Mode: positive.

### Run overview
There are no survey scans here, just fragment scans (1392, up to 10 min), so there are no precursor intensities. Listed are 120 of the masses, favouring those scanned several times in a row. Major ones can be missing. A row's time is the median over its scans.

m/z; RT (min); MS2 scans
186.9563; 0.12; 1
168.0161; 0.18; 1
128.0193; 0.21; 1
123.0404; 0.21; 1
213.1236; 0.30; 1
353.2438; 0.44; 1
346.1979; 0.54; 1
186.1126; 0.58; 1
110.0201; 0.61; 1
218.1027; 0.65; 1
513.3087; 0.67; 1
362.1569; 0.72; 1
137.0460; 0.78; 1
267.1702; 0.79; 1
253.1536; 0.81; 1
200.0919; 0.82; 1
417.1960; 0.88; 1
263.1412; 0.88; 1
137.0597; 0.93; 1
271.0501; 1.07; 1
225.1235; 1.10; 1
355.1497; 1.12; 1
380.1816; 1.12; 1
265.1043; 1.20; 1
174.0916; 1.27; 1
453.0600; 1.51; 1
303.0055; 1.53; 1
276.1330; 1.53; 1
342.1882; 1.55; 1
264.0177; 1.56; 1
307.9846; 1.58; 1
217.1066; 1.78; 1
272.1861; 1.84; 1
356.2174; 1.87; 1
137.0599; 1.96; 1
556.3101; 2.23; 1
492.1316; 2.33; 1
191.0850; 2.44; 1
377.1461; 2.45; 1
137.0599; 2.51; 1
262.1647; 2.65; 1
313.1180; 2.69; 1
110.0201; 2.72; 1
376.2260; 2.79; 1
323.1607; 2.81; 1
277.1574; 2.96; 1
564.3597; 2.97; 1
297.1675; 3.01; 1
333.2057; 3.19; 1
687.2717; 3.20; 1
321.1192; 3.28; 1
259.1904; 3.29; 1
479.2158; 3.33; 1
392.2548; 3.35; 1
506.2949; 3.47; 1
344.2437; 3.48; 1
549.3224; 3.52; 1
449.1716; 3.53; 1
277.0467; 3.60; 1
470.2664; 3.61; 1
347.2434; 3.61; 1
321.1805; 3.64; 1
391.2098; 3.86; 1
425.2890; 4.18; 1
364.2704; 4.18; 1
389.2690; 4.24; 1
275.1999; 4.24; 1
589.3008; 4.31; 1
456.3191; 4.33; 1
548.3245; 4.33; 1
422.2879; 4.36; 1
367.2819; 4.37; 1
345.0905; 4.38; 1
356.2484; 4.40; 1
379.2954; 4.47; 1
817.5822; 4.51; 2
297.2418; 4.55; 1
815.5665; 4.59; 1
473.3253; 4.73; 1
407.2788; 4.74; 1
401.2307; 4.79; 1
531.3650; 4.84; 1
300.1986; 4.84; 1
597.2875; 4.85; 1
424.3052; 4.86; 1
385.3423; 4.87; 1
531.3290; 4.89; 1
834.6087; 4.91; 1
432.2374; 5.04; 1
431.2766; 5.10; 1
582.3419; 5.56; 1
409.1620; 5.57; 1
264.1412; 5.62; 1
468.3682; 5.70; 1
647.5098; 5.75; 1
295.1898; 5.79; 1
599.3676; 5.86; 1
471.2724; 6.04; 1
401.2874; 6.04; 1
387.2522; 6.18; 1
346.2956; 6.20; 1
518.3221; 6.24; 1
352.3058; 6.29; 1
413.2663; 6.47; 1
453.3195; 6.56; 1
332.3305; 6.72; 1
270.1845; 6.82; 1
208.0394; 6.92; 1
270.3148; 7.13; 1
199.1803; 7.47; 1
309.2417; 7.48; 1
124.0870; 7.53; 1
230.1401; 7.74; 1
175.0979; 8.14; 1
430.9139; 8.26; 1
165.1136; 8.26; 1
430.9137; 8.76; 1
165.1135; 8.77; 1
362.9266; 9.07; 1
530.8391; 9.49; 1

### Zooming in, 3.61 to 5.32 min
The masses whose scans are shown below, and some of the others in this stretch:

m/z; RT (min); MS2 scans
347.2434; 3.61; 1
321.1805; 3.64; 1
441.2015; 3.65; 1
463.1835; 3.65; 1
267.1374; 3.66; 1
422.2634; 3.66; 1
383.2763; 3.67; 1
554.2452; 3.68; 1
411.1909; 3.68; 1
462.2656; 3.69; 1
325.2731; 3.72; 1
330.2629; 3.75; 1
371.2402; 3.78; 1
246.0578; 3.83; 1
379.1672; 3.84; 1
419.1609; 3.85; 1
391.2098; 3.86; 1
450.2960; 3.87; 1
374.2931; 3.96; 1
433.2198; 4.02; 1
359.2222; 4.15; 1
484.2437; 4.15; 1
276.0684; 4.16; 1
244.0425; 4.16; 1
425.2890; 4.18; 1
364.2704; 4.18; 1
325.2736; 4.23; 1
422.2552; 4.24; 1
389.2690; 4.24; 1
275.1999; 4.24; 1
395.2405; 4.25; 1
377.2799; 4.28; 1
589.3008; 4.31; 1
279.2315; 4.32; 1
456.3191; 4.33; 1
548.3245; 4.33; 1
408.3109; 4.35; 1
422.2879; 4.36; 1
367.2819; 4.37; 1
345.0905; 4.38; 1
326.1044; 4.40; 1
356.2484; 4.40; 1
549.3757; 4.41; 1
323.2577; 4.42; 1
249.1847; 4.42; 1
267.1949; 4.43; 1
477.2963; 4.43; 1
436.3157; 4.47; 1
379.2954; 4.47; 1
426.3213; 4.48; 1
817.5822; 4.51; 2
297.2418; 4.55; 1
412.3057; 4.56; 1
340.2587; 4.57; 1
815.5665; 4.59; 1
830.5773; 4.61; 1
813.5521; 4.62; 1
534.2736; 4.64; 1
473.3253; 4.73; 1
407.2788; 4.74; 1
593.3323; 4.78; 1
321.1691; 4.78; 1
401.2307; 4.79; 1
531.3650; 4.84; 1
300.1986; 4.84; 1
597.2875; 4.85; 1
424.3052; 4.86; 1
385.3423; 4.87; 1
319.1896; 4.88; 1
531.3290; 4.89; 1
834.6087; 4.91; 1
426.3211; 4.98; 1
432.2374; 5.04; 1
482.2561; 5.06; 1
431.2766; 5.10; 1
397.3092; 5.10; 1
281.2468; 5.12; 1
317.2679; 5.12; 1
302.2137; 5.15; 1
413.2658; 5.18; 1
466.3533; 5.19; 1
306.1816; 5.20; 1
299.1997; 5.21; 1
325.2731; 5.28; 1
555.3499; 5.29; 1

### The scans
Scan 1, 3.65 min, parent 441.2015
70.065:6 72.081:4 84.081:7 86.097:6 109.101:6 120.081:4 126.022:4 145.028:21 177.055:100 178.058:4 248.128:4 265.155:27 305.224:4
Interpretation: [M+H]+ of C24H28N2O6. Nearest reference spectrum Diferuloyl putrescine, COc1cc(C=CC(=O)NCCCCNC(=O)C=Cc2ccc(O)c(OC)c2)ccc1O; the fit is partial, so an isomer is as likely.
Peaks: 145.028 C9H5O2+; 177.055 C10H9O3+; 248.128 C14H18NO3+; 265.155 C14H21N2O3+

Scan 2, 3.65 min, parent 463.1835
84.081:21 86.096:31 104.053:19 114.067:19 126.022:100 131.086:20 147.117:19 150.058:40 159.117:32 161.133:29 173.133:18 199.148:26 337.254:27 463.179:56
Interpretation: Elutes with scan 1, and together they fit one molecule, C24H28N2O6, as [M+H]+ there and [M+Na]+ here. Without that clue: Small ions: 173.133 C13H17+, 161.133 C12H17+, 159.117 C12H15+, 147.117 C11H15+, 131.086 C10H11+, 86.096 C5H12N+, 84.081 C5H10N+. Commonly read as 86.096 (leucine or isoleucine immonium), 84.081 (lysine or pipecolate immonium), though other structures fit.

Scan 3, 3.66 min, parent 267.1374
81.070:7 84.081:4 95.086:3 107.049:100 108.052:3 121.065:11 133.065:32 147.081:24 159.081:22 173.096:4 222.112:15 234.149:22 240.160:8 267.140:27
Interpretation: Ion C18H19O2+, likely [M+H]+ of C18H18O2; structure open. (p = 0.74).
Ranked candidates for C18H18O2 [M+H]+: 4b,5,6,10b,11,12-hexahydrochrysene-2,8-diol, Oc1ccc2c(c1)CCC1c3ccc(O)cc3CCC21, p=0.08; Oc1ccc2c(c1)CCC1(C2)Cc2ccc(O)cc2C1, p=0.05; Oc1ccc2c(c1)CC1(CC2)Cc2ccc(O)cc2C1, p=0.04; something else, p=0.83
Peaks: 81.070 C6H9+; 107.049 C7H7O+; 121.065 C8H9O+; 133.065 C9H9O+; 147.081 C10H11O+; 159.081 C11H11O+; 267.140 C18H19O2+ (precursor)

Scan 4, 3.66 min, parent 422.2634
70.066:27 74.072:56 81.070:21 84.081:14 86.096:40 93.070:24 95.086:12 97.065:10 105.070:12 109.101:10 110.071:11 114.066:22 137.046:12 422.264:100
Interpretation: Small ions: 109.101 C8H13+, 105.070 C8H9+, 95.086 C7H11+, 93.070 C7H9+, 86.096 C5H12N+, 84.081 C5H10N+, 81.070 C6H9+, 74.072 C2H8N3+, 70.066 C4H8N+. Commonly read as 86.096 (leucine or isoleucine immonium), 84.081 (lysine or pipecolate immonium), 70.066 (proline immonium), though other structures fit. Tentative formulas, best first: C22H36N3O5+, score 0.09.

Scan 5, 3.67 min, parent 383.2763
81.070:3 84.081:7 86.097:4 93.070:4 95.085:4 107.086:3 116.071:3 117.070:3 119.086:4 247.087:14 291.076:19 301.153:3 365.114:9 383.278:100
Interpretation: Small ions: 119.086 C9H11+, 117.070 C9H9+, 116.071 C5H10NO2+, 107.086 C8H11+, 95.085 C7H11+, 93.070 C7H9+, 86.097 C5H12N+, 84.081 C5H10N+, 81.070 C6H9+. Commonly read as 86.097 (leucine or isoleucine immonium), 84.081 (lysine or pipecolate immonium), though other structures fit.

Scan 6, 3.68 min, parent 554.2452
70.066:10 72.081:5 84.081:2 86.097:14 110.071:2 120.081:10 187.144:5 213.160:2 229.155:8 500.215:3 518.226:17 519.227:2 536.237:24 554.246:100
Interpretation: Losses from the precursor: H2O to 536.237, 2 H2O to 518.226, 3 H2O to 500.215. Small ions: 120.081 C8H10N+, 110.071 C5H8N3+, 86.097 C5H12N+, 84.081 C5H10N+, 72.081 C4H10N+, 70.066 C4H8N+. Commonly read as 120.081 (phenylalanine immonium), 86.097 (leucine or isoleucine immonium), 70.066 (proline immonium), though other structures fit. Tentative formulas, best first: C24H36N5O10+, score 0.26.

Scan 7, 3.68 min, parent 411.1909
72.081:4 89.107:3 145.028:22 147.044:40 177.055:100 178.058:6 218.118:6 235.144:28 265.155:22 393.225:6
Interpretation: [M+H]+ of C23H26N2O5, probably COc1cc(C=CC(=O)NCCCCNC(=O)C=Cc2ccc(O)cc2)ccc1O. (p = 0.71).
Ranked candidates for C23H26N2O5 [M+H]+: COc1cc(C=CC(=O)NCCCCNC(=O)C=Cc2ccc(O)cc2)ccc1O, p=0.71; Coumaroyl feruloylputrescine, COc1cc(C=CC(=O)N(CCCCN)C(=O)C=Cc2ccc(O)cc2)ccc1O, p=0.04; something else, p=0.25
Peaks: 72.081 C4H10N+; 145.028 C9H5O2+; 147.044 C9H7O2+ coumaroyl acylium; 177.055 C10H9O3+ feruloyl acylium; 218.118 C13H16NO2+ (*CCCCNC(=O)C=Cc1ccc(O)cc1); 235.144 C13H19N2O2+ (*NCCCCNC(=O)C=Cc1ccc(O)cc1); 265.155 C14H21N2O3+

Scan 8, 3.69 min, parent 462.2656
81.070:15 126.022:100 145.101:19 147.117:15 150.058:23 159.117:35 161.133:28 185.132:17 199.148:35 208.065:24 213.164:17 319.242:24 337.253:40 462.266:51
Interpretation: Tentative composition C26H40NO4S+. (p = 0.64).
Peaks: 81.070 C6H9+; 126.022 C2H8NO3S+; 145.101 C11H13+; 147.117 C11H15+; 150.058 C5H12NO2S+; 159.117 C12H15+; 161.133 C12H17+; 185.132 C14H17+; 199.148 C15H19+; 208.065 C7H14NO4S+; 213.164 C16H21+; 319.242 C24H31+; 337.253 C24H33O+; 462.266 C26H40NO4S+ (precursor)

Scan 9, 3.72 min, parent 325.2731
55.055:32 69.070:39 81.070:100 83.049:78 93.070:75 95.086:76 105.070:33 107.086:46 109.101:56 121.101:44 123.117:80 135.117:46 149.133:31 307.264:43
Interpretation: Losses from the precursor: H2O to 307.264. Small ions: 149.133 C11H17+, 135.117 C10H15+, 123.117 C9H15+, 121.101 C9H13+, 109.101 C8H13+, 107.086 C8H11+, 105.070 C8H9+, 95.086 C7H11+, 93.070 C7H9+, 83.049 C5H7O+, 81.070 C6H9+, 69.070 C5H9+, 55.055 C4H7+.

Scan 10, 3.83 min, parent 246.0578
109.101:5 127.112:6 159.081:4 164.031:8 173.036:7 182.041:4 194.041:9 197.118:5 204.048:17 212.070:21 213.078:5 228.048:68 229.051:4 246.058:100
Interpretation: Ion C13H12NO2S+, likely [M+H]+ of C13H11NO2S; structure open. (p = 0.93).
Peaks: 159.081 C11H11O+; 204.048 C11H10NOS+; 212.070 C13H10NO2+; 228.048 C13H10NOS+; 246.058 C13H12NO2S+ (precursor)

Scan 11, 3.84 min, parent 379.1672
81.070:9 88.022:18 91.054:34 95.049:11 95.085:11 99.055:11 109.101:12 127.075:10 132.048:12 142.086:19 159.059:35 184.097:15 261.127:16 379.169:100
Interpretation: Ion formula C19H27N2O4S+; adduct and structure open. (p = 0.91).
Ranked candidates for C19H28N2O5S [M+H-H2O]+: CC(C)(CO)C(O)C(=O)NCCC(=O)NCCSC(=O)Cc1ccccc1 (in silico), p=0.13; something else, p=0.87
Peaks: 81.070 C6H9+; 88.022 C3H6NS+; 91.054 C7H7+; 95.049 C6H7O+; 95.085 C7H11+; 99.055 C4H7N2O+; 109.101 C8H13+; 127.075 C7H11O2+; 132.048 C5H10NOS+; 142.086 C7H12NO2+; 159.059 C6H11N2OS+; 184.097 C9H14NO3+; 261.127 C11H21N2O3S+; 379.169 C19H27N2O4S+ (precursor)

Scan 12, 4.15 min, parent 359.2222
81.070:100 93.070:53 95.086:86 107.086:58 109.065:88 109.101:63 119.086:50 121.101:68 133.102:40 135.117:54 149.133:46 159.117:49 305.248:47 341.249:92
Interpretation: Ion formula C22H31O4+; adduct and structure open. (p = 0.99).
Peaks: 81.070 C6H9+; 93.070 C7H9+; 95.086 C7H11+; 107.086 C8H11+; 109.065 C7H9O+; 109.101 C8H13+; 119.086 C9H11+; 121.101 C9H13+; 133.102 C10H13+; 135.117 C10H15+; 149.133 C11H17+; 159.117 C12H15+

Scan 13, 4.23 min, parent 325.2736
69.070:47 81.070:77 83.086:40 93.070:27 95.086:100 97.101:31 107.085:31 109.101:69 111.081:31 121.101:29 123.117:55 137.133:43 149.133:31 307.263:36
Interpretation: Ion formula C20H37O3+; adduct and structure open. (p = 0.99).
Peaks: 69.070 C5H9+; 81.070 C6H9+; 83.086 C6H11+; 93.070 C7H9+; 95.086 C7H11+; 97.101 C7H13+; 107.085 C8H11+; 109.101 C8H13+; 111.081 C7H11O+; 121.101 C9H13+; 123.117 C9H15+; 137.133 C10H17+; 149.133 C11H17+; 307.263 C20H35O2+

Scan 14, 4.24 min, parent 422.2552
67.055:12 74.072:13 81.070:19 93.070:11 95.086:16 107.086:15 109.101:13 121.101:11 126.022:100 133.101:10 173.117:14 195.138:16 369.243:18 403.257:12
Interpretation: Ion C20H40NO6S+, likely [M+H]+ of C20H39NO6S; structure open. (p = 0.84).
Ranked candidates for C20H39NO6S [M+H]+: O=C(CCCCCCCC1OC1CCCCCCCCO)NCCS(=O)(=O)O (in silico), p=0.04; something else, p=0.96
Peaks: 67.055 C5H7+; 81.070 C6H9+; 93.070 C7H9+; 95.086 C7H11+; 107.086 C8H11+; 109.101 C8H13+; 121.101 C9H13+; 126.022 C2H8NO3S+; 133.101 C10H13+; 173.117 C9H17O3+; 195.138 C12H19O2+

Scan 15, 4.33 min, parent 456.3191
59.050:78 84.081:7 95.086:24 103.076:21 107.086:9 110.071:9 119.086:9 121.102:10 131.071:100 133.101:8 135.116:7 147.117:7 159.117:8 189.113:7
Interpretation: Small ions: 159.117 C12H15+, 147.117 C11H15+, 135.116 C10H15+, 133.101 C10H13+, 131.071 C6H11O3+, 121.102 C9H13+, 119.086 C9H11+, 107.086 C8H11+, 95.086 C7H11+, 84.081 C5H10N+, 59.050 C3H7O+.

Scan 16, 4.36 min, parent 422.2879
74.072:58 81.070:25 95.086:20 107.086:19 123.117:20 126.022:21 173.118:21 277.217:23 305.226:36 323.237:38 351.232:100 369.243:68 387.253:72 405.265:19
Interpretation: Ion C24H40NO5+, likely [M+NH4]+ of C24H36O5; structure open. (p = 0.94).
Ranked candidates for C24H36O5 [M+NH4]+: 3a-7,12-diketo-cholanic-acid, CC(CCC(=O)O)C1CCC2C3C(=O)CC4CC(O)CCC4(C)C3CC(=O)C12C, p=0.08; 3alpha,11-Dihydroxy-12-oxo-5beta-chol-9(11)-en-24-oic Acid, CC(CCC(=O)O)C1CCC2C3CCC4CC(O)CCC4(C)C3=C(O)C(=O)C12C, p=0.04; something else, p=0.88
Peaks: 81.070 C6H9+; 95.086 C7H11+; 107.086 C8H11+; 123.117 C9H15+; 173.118 C9H17O3+; 277.217 C18H29O2+; 305.226 C23H29+; 323.237 C23H31O+; 351.232 C24H31O2+; 369.243 C24H33O3+; 387.253 C24H35O4+; 405.265 C24H37O5+

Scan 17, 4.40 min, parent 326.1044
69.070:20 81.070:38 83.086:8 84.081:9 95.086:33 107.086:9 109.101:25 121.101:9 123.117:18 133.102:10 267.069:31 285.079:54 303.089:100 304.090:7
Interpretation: Tentative composition C15H20NO5S+. This scan alone may not settle the call. (p = 0.53).
Peaks: 69.070 C5H9+; 81.070 C6H9+; 83.086 C6H11+; 84.081 C5H10N+; 95.086 C7H11+; 107.086 C8H11+; 109.101 C8H13+; 121.101 C9H13+; 123.117 C9H15+; 133.102 C10H13+; 267.069 C13H15O4S+; 285.079 C13H17O5S+

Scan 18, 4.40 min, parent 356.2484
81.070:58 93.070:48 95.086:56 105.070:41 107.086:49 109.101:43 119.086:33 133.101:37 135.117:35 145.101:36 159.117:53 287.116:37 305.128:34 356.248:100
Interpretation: Small ions: 145.101 C11H13+, 135.117 C10H15+, 133.101 C10H13+, 119.086 C9H11+, 109.101 C8H13+, 107.086 C8H11+, 105.070 C8H9+, 95.086 C7H11+, 93.070 C7H9+, 81.070 C6H9+.

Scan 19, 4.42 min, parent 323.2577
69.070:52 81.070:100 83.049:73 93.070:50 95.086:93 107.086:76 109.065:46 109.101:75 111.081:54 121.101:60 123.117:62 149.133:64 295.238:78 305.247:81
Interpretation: Losses from the precursor: H2O to 305.247. Small ions: 149.133 C11H17+, 123.117 C9H15+, 121.101 C9H13+, 109.101 C8H13+, 109.065 C7H9O+, 107.086 C8H11+, 95.086 C7H11+, 93.070 C7H9+, 83.049 C5H7O+, 81.070 C6H9+, 69.070 C5H9+.

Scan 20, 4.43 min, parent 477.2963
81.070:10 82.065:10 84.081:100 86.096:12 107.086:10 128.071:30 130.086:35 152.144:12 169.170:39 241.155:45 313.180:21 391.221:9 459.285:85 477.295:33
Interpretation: Ion formula C26H41N2O6+; adduct and structure open. (p = 0.98).
Peaks: 81.070 C6H9+; 82.065 C5H8N+; 84.081 C5H10N+; 86.096 C5H12N+; 107.086 C8H11+; 128.071 C6H10NO2+; 130.086 C6H12NO2+; 152.144 C10H18N+; 169.170 C10H21N2+; 241.155 C12H21N2O3+; 313.180 C20H25O3+; 459.285 C26H39N2O5+; 477.295 C26H41N2O6+ (precursor)

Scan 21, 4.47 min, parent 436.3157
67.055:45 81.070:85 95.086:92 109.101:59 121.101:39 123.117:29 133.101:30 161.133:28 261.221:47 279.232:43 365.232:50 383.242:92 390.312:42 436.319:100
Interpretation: Tentative composition C24H42N3O4+. (p = 0.70).
Peaks: 67.055 C5H7+; 81.070 C6H9+; 95.086 C7H11+; 109.101 C8H13+; 121.101 C9H13+; 123.117 C9H15+; 133.101 C10H13+; 161.133 C12H17+; 261.221 C18H29O+; 279.232 C18H31O2+; 365.232 C19H31N3O4+•; 390.312 C23H40N3O2+; 436.319 C24H42N3O4+ (precursor)

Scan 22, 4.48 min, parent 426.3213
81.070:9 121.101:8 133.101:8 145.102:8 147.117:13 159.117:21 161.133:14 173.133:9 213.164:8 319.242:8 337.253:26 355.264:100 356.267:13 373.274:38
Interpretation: Neutral formula C24H40O5 ([M+NH4]+); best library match cholic acid, SMILES C1C(O)CCC2(C)C1CC(O)C1C2CC(O)C2(C)C(C(C)CCC(=O)O)CCC12. Belongs to Lipids and lipid-like molecules / Steroids and steroid derivatives.
Peaks: 81.070 C6H9+; 121.101 C9H13+; 133.101 C10H13+; 145.102 C11H13+; 147.117 C11H15+; 159.117 C12H15+; 161.133 C12H17+; 173.133 C13H17+; 213.164 C16H21+; 337.253 C24H33O+; 355.264 C24H35O2+; 373.274 C24H37O3+

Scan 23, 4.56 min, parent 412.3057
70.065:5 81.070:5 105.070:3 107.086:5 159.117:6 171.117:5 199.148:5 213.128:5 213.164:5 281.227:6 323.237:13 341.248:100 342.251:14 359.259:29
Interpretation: Ion formula C23H42NO5+; adduct and structure open. (p = 1.00). Class: Steroids and steroid derivatives.
Peaks: 81.070 C6H9+; 107.086 C8H11+; 159.117 C12H15+; 171.117 C13H15+; 199.148 C15H19+; 213.128 C15H17O+; 213.164 C16H21+; 281.227 C21H29+; 323.237 C23H31O+; 341.248 C23H33O2+; 359.259 C23H35O3+

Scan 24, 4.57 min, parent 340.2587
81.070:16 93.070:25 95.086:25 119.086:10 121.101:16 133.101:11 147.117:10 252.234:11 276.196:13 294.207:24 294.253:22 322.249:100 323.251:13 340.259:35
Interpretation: Ion C18H34N3O3+, likely [M+H]+ of C18H33N3O3; structure open. (p = 0.93).
Peaks: 81.070 C6H9+; 93.070 C7H9+; 95.086 C7H11+; 119.086 C9H11+; 121.101 C9H13+; 133.101 C10H13+; 147.117 C11H15+; 252.234 C16H30NO+; 276.196 C17H26NO2+; 294.207 C17H28NO3+; 294.253 C17H32N3O+; 322.249 C18H32N3O2+; 340.259 C18H34N3O3+ (precursor)

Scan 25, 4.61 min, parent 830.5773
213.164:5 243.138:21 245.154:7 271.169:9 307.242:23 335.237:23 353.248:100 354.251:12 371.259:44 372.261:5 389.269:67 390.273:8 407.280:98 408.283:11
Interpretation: Likely 3-Dehydrocholic acid, CC(CCC(=O)O)C1CCC2C3C(O)CC4CC(=O)CCC4(C)C3CC(O)C12C or a close isomer (C24H38O5, [2M+NH4]+). (p = 0.82). Class: Steroids and steroid derivatives. Another ion of the same compound would help confirm this.
Peaks: 213.164 C16H21+; 243.138 C16H19O2+; 245.154 C16H21O2+; 271.169 C18H23O2+; 307.242 C23H31+; 335.237 C24H31O+; 353.248 C24H33O2+; 371.259 C24H35O3+; 389.269 C24H37O4+; 407.280 C24H39O5+

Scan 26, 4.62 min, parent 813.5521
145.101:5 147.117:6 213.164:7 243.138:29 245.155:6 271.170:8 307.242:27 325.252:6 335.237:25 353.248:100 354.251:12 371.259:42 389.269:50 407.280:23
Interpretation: Elutes with scan 25, and together they fit one molecule, C24H38O5, as [2M+NH4]+ there and [2M+H]+ here. So this ion is probably C48H77O10+.
Peaks: 145.101 C11H13+; 147.117 C11H15+; 213.164 C16H21+; 243.138 C16H19O2+; 245.155 C16H21O2+; 271.170 C18H23O2+; 307.242 C23H31+; 325.252 C23H33O+; 335.237 C24H31O+; 353.248 C24H33O2+; 371.259 C24H35O3+; 389.269 C24H37O4+; 407.280 C24H39O5+

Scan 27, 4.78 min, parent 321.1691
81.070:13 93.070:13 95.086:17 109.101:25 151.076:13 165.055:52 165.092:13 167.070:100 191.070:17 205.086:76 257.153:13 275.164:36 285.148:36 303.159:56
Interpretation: Ion formula C18H25O5+; adduct and structure open. (p = 0.93).
Peaks: 81.070 C6H9+; 93.070 C7H9+; 95.086 C7H11+; 109.101 C8H13+; 151.076 C9H11O2+; 165.055 C9H9O3+; 165.092 C10H13O2+; 167.070 C9H11O3+; 191.070 C11H11O3+; 205.086 C12H13O3+; 257.153 C17H21O2+; 275.164 C17H23O3+; 285.148 C18H21O3+; 303.159 C18H23O4+

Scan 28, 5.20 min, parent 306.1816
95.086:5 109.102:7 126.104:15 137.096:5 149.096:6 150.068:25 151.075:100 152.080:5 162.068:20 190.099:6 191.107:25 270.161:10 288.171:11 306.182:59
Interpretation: Formula only (level 4): C16H23N3O3, [M+H]+.
Peaks: 95.086 C7H11+; 109.102 C8H13+; 137.096 C9H13O+; 149.096 C10H13O+; 150.068 C9H10O2+•; 151.075 C9H11O2+; 162.068 C10H10O2+•; 191.107 C12H15O2+; 270.161 C16H20N3O+; 288.171 C16H22N3O2+; 306.182 C16H24N3O3+ (precursor)

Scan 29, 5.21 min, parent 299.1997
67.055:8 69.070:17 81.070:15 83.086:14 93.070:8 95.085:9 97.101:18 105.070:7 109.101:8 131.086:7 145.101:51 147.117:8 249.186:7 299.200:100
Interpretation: Tentative composition C20H27O2+. This scan alone may not settle the call. (p = 0.74).
Peaks: 67.055 C5H7+; 69.070 C5H9+; 81.070 C6H9+; 83.086 C6H11+; 93.070 C7H9+; 95.085 C7H11+; 97.101 C7H13+; 105.070 C8H9+; 109.101 C8H13+; 131.086 C10H11+; 145.101 C11H13+; 147.117 C11H15+; 249.186 C16H25O2+; 299.200 C20H27O2+ (precursor)

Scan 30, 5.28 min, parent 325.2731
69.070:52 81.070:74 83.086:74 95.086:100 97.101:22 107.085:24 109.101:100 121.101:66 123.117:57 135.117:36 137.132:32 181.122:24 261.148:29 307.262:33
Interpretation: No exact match. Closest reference: FA 16:1 ([M+H]+ 255.2319), shifted by +70.0419 (+C4H6O). 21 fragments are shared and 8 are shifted. That gives C20H36O3 ([M+H]+). Treat the relationship as a lead only.
Peaks: 69.070 C5H9+; 81.070 C6H9+; 83.086 C6H11+; 95.086 C7H11+; 97.101 C7H13+; 107.085 C8H11+; 109.101 C8H13+; 121.101 C9H13+; 123.117 C9H15+; 135.117 C10H15+; 137.132 C10H17+; 181.122 C11H17O2+; 307.262 C20H35O2+

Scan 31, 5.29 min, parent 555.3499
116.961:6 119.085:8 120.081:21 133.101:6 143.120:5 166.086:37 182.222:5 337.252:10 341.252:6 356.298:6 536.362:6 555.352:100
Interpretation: Small ions: 133.101 C10H13+, 120.081 C8H10N+, 119.085 C9H11+. Commonly read as 120.081 (phenylalanine immonium), though other structures fit.

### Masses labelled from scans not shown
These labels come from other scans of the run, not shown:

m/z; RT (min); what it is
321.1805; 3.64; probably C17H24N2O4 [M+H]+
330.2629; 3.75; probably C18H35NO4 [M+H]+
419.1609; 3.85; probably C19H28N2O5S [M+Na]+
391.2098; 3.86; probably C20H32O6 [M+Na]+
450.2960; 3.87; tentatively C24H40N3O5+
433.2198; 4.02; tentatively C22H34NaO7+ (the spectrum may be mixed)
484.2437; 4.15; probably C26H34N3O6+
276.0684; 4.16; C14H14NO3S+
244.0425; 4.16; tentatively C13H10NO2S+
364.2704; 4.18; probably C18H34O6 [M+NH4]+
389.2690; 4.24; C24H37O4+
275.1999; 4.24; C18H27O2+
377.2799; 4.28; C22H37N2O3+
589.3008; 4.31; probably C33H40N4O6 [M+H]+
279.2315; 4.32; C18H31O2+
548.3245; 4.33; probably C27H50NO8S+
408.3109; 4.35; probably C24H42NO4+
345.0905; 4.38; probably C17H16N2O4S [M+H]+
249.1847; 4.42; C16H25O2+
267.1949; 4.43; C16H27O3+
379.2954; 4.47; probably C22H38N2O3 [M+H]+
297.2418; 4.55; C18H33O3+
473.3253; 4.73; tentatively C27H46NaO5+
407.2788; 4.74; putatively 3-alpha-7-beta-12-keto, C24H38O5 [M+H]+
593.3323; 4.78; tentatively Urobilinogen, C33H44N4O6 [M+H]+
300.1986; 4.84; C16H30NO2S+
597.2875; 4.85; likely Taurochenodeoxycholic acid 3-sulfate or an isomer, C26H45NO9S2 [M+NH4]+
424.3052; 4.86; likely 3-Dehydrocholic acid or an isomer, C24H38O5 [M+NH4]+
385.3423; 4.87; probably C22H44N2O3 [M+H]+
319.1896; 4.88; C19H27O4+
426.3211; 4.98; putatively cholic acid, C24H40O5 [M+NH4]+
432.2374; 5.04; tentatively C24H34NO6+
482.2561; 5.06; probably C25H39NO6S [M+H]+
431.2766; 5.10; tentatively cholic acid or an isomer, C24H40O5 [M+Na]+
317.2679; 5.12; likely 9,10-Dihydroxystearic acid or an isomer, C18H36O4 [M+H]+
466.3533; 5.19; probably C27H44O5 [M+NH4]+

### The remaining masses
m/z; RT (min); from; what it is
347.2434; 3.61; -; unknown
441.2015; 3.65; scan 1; tentatively Diferuloyl putrescine or an isomer, C24H28N2O6 [M+H]+
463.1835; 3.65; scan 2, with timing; probably [M+Na]+ of the molecule that gives 441.2015 (tentatively Diferuloyl putrescine or an isomer)
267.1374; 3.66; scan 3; probably C18H18O2 [M+H]+
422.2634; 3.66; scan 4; unknown
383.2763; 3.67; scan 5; unknown
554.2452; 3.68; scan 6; unknown
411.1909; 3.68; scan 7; likely COc1cc(C=CC(=O)NCCCCNC(=O)C=Cc2ccc(O)cc2)ccc1O, C23H26N2O5 [M+H]+
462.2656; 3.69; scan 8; tentatively C26H40NO4S+
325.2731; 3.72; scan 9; unknown
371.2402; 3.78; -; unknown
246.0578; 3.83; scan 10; probably C13H11NO2S [M+H]+
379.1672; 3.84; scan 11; C19H27N2O4S+
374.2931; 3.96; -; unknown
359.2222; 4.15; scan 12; C22H31O4+
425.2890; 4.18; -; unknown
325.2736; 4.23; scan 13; C20H37O3+
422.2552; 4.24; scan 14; probably C20H39NO6S [M+H]+
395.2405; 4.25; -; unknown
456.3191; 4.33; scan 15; unknown
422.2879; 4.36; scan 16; probably C24H36O5 [M+NH4]+
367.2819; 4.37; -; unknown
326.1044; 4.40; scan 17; tentatively C15H20NO5S+
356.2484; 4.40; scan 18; unknown
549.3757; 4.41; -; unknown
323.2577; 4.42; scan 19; unknown
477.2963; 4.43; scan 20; C26H41N2O6+
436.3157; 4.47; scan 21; tentatively C24H42N3O4+
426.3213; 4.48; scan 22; putatively cholic acid, C24H40O5 [M+NH4]+
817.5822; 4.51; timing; probably [2M+H]+ of the molecule that gives 426.3213 (putatively cholic acid)
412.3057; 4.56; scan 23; C23H42NO5+
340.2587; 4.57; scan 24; probably C18H33N3O3 [M+H]+
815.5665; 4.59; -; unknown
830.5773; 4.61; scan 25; likely 3-Dehydrocholic acid or an isomer, C24H38O5 [2M+NH4]+
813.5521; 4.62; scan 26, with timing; probably [2M+H]+ of the molecule that gives 830.5773 (likely 3-Dehydrocholic acid or an isomer)
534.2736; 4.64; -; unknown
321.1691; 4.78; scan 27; C18H25O5+
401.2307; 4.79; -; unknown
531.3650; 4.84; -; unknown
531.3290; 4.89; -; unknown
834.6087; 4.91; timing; probably [2M+NH4]+ of the molecule that gives 426.3211 (putatively cholic acid)
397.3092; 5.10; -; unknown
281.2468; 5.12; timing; probably [M+H-2H2O]+ of the molecule that gives 317.2679 (likely 9,10-Dihydroxystearic acid or an isomer)
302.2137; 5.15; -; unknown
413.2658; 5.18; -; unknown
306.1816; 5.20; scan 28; probably C16H23N3O3 [M+H]+
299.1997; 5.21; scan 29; tentatively C20H27O2+
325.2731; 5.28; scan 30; probably C20H36O3 [M+H]+
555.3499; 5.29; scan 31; unknown

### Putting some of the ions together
- At 3.65 min, 2 masses probably come from one molecule, tentatively Diferuloyl putrescine or an isomer (C24H28N2O6): 441.2015 [M+H]+ and 463.1835 [M+Na]+.
- At 4.48 min, 2 masses probably come from one molecule, putatively cholic acid (C24H40O5): 426.3213 [M+NH4]+ and 817.5822 [2M+H]+.
- At 4.61 min, 2 masses probably come from one molecule, likely 3-Dehydrocholic acid or an isomer (C24H38O5): 830.5773 [2M+NH4]+ and 813.5521 [2M+H]+.
- At 4.98 min, 2 masses probably come from one molecule, putatively cholic acid (C24H40O5): 426.3211 [M+NH4]+ and 834.6087 [2M+NH4]+.
- At 5.12 min, 2 masses probably come from one molecule, likely 9,10-Dihydroxystearic acid or an isomer (C18H36O4): 317.2679 [M+H]+ and 281.2468 [M+H-2H2O]+.